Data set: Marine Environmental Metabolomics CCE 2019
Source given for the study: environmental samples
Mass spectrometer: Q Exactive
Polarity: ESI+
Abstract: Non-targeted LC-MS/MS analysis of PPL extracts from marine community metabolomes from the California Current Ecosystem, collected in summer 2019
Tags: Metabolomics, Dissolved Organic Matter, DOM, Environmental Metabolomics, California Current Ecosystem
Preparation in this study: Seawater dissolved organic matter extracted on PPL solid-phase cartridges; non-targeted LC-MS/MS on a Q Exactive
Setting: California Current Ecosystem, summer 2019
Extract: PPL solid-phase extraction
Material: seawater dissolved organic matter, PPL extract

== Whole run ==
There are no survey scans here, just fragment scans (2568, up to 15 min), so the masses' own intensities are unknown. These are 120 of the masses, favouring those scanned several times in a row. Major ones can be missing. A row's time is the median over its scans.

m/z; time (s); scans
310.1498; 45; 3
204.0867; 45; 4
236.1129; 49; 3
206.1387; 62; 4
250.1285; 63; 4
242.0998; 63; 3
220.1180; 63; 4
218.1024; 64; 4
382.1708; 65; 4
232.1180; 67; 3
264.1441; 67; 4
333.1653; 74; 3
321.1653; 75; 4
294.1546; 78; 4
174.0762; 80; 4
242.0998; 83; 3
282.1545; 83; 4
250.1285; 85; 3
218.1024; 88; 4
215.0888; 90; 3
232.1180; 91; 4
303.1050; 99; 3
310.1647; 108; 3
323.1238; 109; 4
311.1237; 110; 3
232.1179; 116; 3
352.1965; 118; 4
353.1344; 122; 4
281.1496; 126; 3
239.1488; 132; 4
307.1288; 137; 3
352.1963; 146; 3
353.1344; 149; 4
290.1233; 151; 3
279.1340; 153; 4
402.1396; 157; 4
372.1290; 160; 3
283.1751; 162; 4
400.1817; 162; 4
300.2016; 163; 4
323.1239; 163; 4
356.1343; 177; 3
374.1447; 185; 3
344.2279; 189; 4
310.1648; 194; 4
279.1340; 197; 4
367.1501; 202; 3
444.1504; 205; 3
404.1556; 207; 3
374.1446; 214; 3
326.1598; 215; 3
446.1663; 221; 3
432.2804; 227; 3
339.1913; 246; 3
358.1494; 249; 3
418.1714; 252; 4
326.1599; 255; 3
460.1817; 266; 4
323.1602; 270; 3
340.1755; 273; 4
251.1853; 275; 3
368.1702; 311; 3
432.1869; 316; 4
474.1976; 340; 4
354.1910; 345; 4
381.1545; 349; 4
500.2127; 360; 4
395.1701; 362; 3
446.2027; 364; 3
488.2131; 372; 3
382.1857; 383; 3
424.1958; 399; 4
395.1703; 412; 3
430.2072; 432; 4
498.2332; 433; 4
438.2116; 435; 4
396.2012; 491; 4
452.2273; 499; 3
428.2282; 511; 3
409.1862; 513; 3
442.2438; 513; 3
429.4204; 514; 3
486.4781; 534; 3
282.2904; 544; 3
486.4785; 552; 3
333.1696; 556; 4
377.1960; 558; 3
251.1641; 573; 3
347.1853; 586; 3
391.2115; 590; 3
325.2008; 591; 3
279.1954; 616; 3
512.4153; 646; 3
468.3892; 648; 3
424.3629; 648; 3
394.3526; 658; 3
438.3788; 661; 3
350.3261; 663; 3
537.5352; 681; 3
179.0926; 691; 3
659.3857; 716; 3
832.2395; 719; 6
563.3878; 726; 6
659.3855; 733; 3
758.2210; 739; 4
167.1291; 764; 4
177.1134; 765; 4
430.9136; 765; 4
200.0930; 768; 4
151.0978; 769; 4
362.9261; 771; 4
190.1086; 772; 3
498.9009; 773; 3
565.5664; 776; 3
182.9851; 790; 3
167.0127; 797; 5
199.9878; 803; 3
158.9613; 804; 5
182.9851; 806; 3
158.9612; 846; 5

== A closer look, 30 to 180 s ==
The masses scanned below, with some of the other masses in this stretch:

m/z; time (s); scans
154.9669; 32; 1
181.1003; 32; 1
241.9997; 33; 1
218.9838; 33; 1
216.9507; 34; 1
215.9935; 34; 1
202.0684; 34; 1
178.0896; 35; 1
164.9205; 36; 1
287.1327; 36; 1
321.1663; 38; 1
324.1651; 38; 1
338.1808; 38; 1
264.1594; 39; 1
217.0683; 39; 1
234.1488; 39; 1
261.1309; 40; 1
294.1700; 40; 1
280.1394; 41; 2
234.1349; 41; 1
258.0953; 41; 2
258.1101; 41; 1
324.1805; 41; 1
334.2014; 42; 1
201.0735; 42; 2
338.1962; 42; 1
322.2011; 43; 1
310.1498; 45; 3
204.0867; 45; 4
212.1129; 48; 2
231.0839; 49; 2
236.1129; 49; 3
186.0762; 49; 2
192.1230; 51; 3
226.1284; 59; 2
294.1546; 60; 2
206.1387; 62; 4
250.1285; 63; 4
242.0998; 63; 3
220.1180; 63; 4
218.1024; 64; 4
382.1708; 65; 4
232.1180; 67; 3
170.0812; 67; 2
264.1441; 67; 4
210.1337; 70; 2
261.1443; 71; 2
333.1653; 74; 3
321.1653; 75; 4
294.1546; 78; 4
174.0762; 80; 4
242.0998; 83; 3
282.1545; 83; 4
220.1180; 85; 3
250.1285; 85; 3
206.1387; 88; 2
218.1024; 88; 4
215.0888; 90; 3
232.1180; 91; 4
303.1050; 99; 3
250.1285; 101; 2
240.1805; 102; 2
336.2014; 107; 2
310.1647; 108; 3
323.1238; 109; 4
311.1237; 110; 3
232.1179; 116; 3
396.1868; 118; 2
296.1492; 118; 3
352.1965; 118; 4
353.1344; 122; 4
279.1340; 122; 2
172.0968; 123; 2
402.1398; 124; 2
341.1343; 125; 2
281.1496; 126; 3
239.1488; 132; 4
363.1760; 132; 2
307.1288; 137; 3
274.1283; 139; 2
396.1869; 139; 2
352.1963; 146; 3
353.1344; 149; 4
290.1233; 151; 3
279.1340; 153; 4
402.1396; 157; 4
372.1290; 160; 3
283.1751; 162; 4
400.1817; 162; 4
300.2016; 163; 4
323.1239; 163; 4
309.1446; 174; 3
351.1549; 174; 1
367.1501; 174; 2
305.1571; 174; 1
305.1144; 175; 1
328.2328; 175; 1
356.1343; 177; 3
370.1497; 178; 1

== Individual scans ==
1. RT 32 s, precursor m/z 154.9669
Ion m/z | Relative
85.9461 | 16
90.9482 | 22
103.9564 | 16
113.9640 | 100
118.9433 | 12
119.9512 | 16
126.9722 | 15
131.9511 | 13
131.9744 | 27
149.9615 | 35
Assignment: Likely inorganic or metal-containing ion.

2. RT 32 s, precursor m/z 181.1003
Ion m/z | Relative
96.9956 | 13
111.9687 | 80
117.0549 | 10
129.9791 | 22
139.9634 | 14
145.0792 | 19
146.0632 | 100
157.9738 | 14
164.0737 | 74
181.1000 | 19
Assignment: Best ion formula, uncertain: C6H17N2O2S+. This spectrum alone may not be enough to confirm it.
Fragment ions:
  145.0792 C6H13N2S+ loss of 2 H2O
  146.0632 C6H12NOS+ loss of H2O + NH3
  164.0737 C6H14NO2S+ loss of NH3
  181.1000 precursor

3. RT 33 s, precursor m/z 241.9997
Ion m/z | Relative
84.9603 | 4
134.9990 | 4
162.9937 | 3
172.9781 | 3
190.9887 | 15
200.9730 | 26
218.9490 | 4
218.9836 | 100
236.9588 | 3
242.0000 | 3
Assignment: Likely inorganic or metal-containing ion.

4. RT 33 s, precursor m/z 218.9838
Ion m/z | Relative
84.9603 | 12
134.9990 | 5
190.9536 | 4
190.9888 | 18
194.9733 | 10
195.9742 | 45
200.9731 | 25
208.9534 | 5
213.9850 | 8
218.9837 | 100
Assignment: Likely inorganic or metal-containing ion.

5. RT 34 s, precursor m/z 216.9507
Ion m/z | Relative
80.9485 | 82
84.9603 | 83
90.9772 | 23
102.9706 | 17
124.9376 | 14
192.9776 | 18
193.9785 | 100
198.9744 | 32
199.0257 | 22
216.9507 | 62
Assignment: Likely inorganic or metal-containing ion.

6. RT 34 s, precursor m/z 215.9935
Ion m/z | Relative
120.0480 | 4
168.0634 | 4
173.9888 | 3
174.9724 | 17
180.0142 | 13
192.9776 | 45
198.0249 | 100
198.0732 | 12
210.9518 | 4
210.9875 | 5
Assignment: Likely inorganic or metal-containing ion. A better scan would help confirm this.

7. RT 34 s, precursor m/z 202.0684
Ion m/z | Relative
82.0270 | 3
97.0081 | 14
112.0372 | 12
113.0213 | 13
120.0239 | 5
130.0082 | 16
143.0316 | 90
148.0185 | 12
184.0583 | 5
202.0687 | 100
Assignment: [M+Na]+ of C6H13NO5; best candidate, uncertain: Glucosamine, NC1C(O)OC(CO)C(O)C1O.
Structure candidates for C6H13NO5 [M+Na]+, most likely first:
  Glucosamine, NC1C(O)OC(CO)C(O)C1O 0.59
  2-amino-3,4,5,6-tetrahydroxyhexanal, NC(C=O)C(O)C(O)C(O)CO 0.10
  other 0.31
Fragment ions:
  112.0372 C3H7NNaO2+ loss of C3H6O3
  113.0213 C3H6NaO3+ loss of C3H7NO2
  143.0316 C4H8NaO4+ loss of C2H5NO
  184.0583 C6H11NNaO4+ loss of H2O
  202.0687 precursor

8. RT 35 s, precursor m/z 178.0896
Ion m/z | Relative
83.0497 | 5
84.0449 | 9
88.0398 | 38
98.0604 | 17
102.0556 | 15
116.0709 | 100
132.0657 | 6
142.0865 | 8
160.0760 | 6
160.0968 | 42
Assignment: Best ion formula, uncertain: C7H16NO2S+.
Fragment ions:
  83.0497 C5H7O+
  84.0449 C4H6NO+
  88.0398 C3H6NO2+ loss of C4H10S
  98.0604 C5H8NO+
  102.0556 C4H8NO2+ loss of C3H8S
  116.0709 C5H10NO2+ loss of C2H6S
  142.0865 C7H12NO2+

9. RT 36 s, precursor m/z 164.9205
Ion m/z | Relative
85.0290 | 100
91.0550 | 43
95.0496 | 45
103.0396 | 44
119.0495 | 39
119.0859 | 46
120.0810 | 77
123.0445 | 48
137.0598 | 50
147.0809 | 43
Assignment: No formula scored well. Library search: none.

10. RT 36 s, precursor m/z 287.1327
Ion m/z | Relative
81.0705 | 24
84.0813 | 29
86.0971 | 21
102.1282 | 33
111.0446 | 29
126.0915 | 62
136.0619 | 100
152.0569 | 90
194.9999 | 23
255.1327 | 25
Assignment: Low-mass fragments fit 136.0619 C5H6N5+, 111.0446 C6H7O2+, 86.0971 C5H12N+, 84.0813 C5H10N+, 81.0705 C6H9+. Often a marker: 136.0619 (protonated adenine), 86.0971 (leucine or isoleucine immonium), 84.0813 (lysine or pipecolate immonium); isomers are possible. No formula scored well. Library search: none.

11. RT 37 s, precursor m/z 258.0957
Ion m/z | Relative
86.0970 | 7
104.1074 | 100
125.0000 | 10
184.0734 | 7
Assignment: Low-mass fragments fit 104.1074 C5H14NO+, 86.0970 C5H12N+. Often a marker: 104.1074 (choline); isomers are possible. No formula scored well. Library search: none.

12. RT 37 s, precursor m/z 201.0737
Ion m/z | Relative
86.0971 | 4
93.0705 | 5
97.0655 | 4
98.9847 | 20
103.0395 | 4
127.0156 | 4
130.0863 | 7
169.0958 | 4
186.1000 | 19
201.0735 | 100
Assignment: Low-mass fragments fit 103.0395 C4H7O3+. No formula scored well. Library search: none.

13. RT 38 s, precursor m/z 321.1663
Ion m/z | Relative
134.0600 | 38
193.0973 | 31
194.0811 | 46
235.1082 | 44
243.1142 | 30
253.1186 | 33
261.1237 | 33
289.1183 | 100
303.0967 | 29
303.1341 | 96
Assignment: Best ion formula, uncertain: C13H25N2O7+. Another ion of the same compound would help confirm this.

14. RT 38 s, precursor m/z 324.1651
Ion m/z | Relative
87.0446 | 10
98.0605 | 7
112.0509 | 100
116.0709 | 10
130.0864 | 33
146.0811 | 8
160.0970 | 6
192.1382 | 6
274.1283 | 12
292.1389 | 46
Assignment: The ion is C13H26NO8+. A better scan would help confirm this.

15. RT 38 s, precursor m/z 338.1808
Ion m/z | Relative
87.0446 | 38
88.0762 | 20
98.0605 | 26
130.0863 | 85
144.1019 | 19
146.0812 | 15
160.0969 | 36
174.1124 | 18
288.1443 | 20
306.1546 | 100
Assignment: Ion C14H28NO8+, likely [M+H]+ of C14H27NO8; structure open. Class: Organooxygen compounds.
Fragment ions:
  87.0446 C4H7O2+
  88.0762 C4H10NO+
  98.0605 C5H8NO+
  130.0863 C6H12NO2+
  144.1019 C7H14NO2+
  146.0812 C6H12NO3+
  160.0969 C7H14NO3+
  174.1124 C8H16NO3+
  288.1443 C13H22NO6+

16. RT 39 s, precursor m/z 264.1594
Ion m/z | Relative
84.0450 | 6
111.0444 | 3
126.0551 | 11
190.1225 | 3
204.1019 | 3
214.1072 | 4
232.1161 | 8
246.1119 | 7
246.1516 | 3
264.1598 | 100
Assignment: Best ion formula, uncertain: C15H22NO3+.
Fragment ions:
  84.0450 C4H6NO+
  111.0444 C6H7O2+
  126.0551 C6H8NO2+
  190.1225 C12H16NO+ loss of C3H6O2
  204.1019 C12H14NO2+ loss of C3H8O
  264.1598 precursor

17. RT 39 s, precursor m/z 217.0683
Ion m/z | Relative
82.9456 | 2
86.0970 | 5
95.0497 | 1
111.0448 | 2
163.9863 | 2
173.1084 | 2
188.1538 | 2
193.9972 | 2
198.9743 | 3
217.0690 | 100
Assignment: No formula scored well. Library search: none.

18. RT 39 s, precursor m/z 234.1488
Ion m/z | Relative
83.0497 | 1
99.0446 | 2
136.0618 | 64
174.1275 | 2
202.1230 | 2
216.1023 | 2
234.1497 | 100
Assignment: Best ion formula, uncertain: C14H20NO2+.

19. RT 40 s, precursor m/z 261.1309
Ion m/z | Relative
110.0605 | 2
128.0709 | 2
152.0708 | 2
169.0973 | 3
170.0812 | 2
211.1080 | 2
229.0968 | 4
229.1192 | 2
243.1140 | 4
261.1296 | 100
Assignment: Low-mass fragments fit 169.0973 C8H13N2O2+, 152.0708 C8H10NO2+, 128.0709 C6H10NO2+, 110.0605 C6H8NO+. No formula scored well. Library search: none.

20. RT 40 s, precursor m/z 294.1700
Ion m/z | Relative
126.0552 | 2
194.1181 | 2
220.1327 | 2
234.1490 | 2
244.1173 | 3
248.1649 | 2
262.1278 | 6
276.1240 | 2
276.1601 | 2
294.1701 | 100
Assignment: Best ion formula, uncertain: C16H24NO4+.
Fragment ions:
  126.0552 C6H8NO2+
  194.1181 C11H16NO2+
  234.1490 C14H20NO2+ loss of C2H4O2
  248.1649 C15H22NO2+ loss of CH2O2
  276.1601 C16H22NO3+ loss of H2O
  294.1701 precursor

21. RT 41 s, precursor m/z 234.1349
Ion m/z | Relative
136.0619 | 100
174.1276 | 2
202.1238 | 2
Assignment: Best ion formula, uncertain: C11H16N5O+.
Fragment ions:
  136.0619 C5H6N5+ loss of C6H10O

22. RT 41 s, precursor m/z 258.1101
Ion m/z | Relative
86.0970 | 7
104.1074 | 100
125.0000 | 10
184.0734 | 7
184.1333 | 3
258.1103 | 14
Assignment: Formula candidates: C8H21NO6P+, score 0.76; C10H21KNO4+, score 0.12. Under C8H21NO6P+: assigned product ions: 184.0734 C5H15NO4P+, 125.0000 C2H6O4P+, 104.1074 C5H14NO+, 86.0970 C5H12N+. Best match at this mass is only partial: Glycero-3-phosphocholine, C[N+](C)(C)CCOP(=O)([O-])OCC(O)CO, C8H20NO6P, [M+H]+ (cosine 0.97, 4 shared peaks).

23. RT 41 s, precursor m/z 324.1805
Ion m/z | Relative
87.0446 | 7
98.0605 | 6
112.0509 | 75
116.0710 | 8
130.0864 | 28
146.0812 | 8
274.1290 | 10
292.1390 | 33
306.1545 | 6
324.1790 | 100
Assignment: Low-mass fragments fit 146.0812 C6H12NO3+, 130.0864 C6H12NO2+, 116.0710 C5H10NO2+, 112.0509 C4H6N3O+, 98.0605 C5H8NO+, 87.0446 C4H7O2+. No formula scored well. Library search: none.

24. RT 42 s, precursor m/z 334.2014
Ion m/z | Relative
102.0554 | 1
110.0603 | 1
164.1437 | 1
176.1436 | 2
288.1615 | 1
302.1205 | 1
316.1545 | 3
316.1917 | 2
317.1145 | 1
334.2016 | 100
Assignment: Best ion formula, uncertain: C19H28NO4+.
Fragment ions:
  102.0554 C4H8NO2+
  110.0603 C6H8NO+
  164.1437 C11H18N+
  176.1436 C12H18N+
  316.1917 C19H26NO3+ loss of H2O
  334.2016 precursor

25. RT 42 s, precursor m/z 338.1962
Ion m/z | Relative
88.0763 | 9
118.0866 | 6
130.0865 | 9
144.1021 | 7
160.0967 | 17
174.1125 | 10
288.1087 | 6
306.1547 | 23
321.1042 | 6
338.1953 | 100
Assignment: Low-mass fragments fit 144.1021 C7H14NO2+, 130.0865 C6H12NO2+, 118.0866 C5H12NO2+, 88.0763 C4H10NO+. No formula scored well. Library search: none.

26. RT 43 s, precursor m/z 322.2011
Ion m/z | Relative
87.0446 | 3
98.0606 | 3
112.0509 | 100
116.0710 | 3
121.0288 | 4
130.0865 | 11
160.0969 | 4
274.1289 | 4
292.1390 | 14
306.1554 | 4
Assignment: Best ion formula, uncertain: C18H28NO4+.

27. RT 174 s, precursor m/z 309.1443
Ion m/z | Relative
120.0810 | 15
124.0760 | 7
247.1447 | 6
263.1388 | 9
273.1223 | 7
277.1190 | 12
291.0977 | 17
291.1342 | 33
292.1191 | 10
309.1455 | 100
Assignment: Ion C15H21N2O5+, likely [M+H]+ of C15H20N2O5; structure open.
Fragment ions:
  120.0810 C8H10N+
  124.0760 C7H10NO+
  247.1447 C14H19N2O2+ loss of CH2O3
  277.1190 C14H17N2O4+ loss of CH4O
  291.1342 C15H19N2O4+ loss of H2O
  292.1191 C15H18NO5+ loss of NH3
  309.1455 precursor

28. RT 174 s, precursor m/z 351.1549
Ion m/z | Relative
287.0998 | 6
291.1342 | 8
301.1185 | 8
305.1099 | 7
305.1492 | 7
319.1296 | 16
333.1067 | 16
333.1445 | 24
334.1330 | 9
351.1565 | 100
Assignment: Best ion formula, uncertain: C17H23N2O6+.
Fragment ions:
  291.1342 C15H19N2O4+ loss of C2H4O2
  301.1185 C16H17N2O4+
  319.1296 C16H19N2O5+ loss of CH4O
  333.1445 C17H21N2O5+ loss of H2O
  351.1565 precursor

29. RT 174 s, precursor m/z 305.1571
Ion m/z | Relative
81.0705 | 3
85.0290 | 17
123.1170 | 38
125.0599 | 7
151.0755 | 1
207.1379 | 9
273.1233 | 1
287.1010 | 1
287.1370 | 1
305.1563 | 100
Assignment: [M+Na]+ of C12H26O7; best candidate, uncertain: Hexaethylene glycol, OCCOCCOCCOCCOCCOCCO. Another ion of the same compound would help confirm this.
Fragment ions:
  81.0705 C6H9+
  85.0290 C4H5O2+
  123.1170 C9H15+
  125.0599 C7H9O2+
  305.1563 precursor

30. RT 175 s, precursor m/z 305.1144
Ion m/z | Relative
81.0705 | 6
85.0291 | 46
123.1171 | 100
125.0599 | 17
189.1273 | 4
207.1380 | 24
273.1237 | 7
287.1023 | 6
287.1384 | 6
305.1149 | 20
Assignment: Losses from the precursor: H3PO4 to 207.1380. Formula candidates: C13H22O6P+, score 0.83; C14H22ClO5+, score 0.09. The first would be C13H21O6P as [M+H]+. Under C13H22O6P+: assigned product ions: 207.1380 C13H19O2+, 125.0599 C7H9O2+, 123.1171 C9H15+, 85.0291 C4H5O2+, 81.0705 C6H9+. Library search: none.

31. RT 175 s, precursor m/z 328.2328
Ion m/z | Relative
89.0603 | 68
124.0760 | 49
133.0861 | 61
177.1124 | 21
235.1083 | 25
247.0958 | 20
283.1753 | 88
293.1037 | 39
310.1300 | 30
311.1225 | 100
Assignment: The ion is C14H34NO7+.

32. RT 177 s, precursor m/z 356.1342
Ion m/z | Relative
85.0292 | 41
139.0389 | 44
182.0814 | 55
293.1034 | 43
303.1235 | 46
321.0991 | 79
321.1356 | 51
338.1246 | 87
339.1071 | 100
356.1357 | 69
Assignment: The ion is C16H22NO8+.
Fragment ions:
  85.0292 C4H5O2+
  139.0389 C7H7O3+
  182.0814 C9H12NO3+
  293.1034 C15H17O6+ loss of CH5NO2
  321.0991 C16H17O7+ loss of H2O + NH3
  338.1246 C16H20NO7+ loss of H2O
  356.1357 precursor

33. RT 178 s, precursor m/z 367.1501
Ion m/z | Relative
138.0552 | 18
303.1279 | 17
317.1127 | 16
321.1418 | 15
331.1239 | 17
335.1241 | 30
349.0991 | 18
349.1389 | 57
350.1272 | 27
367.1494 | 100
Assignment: The ion is C17H23N2O7+.

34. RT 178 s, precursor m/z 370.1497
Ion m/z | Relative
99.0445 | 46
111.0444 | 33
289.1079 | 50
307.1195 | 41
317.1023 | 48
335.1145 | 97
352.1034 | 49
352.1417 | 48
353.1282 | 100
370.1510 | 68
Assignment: The ion is C17H24NO8+.
Fragment ions:
  99.0445 C5H7O2+
  111.0444 C6H7O2+
  289.1079 C16H17O5+
  307.1195 C16H19O6+ loss of CH5NO2
  317.1023 C17H17O6+ loss of 2 H2O + NH3
  335.1145 C17H19O7+ loss of H2O + NH3
  370.1510 precursor

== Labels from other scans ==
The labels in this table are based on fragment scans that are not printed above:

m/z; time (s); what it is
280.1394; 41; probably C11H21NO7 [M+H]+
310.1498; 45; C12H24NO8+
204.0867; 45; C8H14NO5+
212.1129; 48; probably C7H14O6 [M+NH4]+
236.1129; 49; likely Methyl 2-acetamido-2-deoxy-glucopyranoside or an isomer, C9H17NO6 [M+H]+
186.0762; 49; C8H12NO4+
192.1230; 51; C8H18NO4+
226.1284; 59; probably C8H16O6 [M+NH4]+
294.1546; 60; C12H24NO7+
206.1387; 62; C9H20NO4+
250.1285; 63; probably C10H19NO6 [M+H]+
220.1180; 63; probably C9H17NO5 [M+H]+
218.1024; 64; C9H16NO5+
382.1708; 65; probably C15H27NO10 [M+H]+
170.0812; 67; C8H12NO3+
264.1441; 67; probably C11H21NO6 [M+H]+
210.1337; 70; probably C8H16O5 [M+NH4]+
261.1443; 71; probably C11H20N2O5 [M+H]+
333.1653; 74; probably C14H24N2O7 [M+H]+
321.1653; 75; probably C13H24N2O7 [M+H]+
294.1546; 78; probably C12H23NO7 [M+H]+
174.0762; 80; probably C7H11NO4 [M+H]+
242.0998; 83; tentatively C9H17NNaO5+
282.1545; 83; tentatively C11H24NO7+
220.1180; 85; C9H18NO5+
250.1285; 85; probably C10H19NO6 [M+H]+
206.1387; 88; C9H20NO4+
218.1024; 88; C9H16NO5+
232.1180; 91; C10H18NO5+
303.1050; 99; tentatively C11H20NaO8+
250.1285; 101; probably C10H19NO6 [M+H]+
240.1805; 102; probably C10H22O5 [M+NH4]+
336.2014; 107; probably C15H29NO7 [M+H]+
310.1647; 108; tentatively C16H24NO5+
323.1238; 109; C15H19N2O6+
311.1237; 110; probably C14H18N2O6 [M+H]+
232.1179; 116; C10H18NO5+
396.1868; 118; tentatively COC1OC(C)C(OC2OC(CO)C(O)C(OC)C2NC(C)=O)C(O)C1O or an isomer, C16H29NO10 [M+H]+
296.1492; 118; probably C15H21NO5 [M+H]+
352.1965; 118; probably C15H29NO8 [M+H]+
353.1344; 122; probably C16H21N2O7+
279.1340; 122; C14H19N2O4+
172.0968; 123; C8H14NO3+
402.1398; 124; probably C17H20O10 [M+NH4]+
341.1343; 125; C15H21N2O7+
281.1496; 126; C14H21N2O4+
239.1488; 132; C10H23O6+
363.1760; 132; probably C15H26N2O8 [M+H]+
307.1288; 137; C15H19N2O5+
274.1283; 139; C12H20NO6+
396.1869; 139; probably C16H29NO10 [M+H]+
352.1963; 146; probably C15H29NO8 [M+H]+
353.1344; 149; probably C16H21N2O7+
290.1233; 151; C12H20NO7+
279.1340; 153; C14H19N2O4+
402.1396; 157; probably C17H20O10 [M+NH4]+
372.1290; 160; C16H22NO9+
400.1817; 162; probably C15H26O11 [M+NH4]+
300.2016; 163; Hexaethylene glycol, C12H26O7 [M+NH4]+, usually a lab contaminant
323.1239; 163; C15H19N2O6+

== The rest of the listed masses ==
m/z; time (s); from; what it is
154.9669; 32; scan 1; probably an inorganic or metal-containing ion
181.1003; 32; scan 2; tentatively C6H17N2O2S+
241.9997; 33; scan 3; probably an inorganic or metal-containing ion
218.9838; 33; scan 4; probably an inorganic or metal-containing ion
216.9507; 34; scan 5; probably an inorganic or metal-containing ion
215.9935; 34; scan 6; probably an inorganic or metal-containing ion
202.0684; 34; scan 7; tentatively Glucosamine, C6H13NO5 [M+Na]+
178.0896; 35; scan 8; tentatively C7H16NO2S+
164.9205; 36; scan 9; unassigned
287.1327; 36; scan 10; unassigned
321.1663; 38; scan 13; tentatively C13H25N2O7+
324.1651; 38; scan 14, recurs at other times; probably C13H26NO8+ (perhaps background, or a peak's tail)
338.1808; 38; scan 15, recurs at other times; probably C14H27NO8 [M+H]+ (perhaps background, or a peak's tail)
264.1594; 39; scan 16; tentatively C15H22NO3+
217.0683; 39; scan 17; unassigned
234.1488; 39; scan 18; tentatively C14H20NO2+
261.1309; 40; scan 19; unassigned
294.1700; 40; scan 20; tentatively C16H24NO4+
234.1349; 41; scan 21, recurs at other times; tentatively C11H16N5O+ (perhaps background, or a peak's tail)
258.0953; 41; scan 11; unassigned
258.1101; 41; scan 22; unassigned
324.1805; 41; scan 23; unassigned
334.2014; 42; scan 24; tentatively C19H28NO4+
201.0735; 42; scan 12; unassigned
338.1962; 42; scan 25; unassigned
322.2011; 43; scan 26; tentatively C18H28NO4+
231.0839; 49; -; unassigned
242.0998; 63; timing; probably [M+Na]+ of the molecule that gives 220.1180 (C9H17NO5)
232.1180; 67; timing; probably [M+H-H2O]+ of the molecule that gives 250.1285 (C10H19NO6)
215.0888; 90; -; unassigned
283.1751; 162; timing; probably [M+H]+ of the molecule that gives 300.2016 (Hexaethylene glycol), usually a lab contaminant
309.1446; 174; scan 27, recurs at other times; probably C15H20N2O5 [M+H]+ (perhaps background, or a peak's tail)
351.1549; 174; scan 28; tentatively C17H23N2O6+
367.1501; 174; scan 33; probably C17H23N2O7+
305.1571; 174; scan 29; tentatively Hexaethylene glycol, C12H26O7 [M+Na]+, usually a lab contaminant
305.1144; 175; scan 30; unassigned
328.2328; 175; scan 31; probably C14H34NO7+
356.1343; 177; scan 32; C16H22NO8+
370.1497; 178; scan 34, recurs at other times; C17H24NO8+ (perhaps background, or a peak's tail)

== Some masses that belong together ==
- At 63 s, 2 masses probably come from one molecule, C10H19NO6: 250.1285 [M+H]+ and 232.1180 [M+H-H2O]+.
- At 63 s, 2 masses probably come from one molecule, C9H17NO5: 220.1180 [M+H]+ and 242.0998 [M+Na]+.
- At 163 s, 2 masses probably come from one molecule, Hexaethylene glycol (C12H26O7), usually a lab contaminant: 300.2016 [M+NH4]+ and 283.1751 [M+H]+.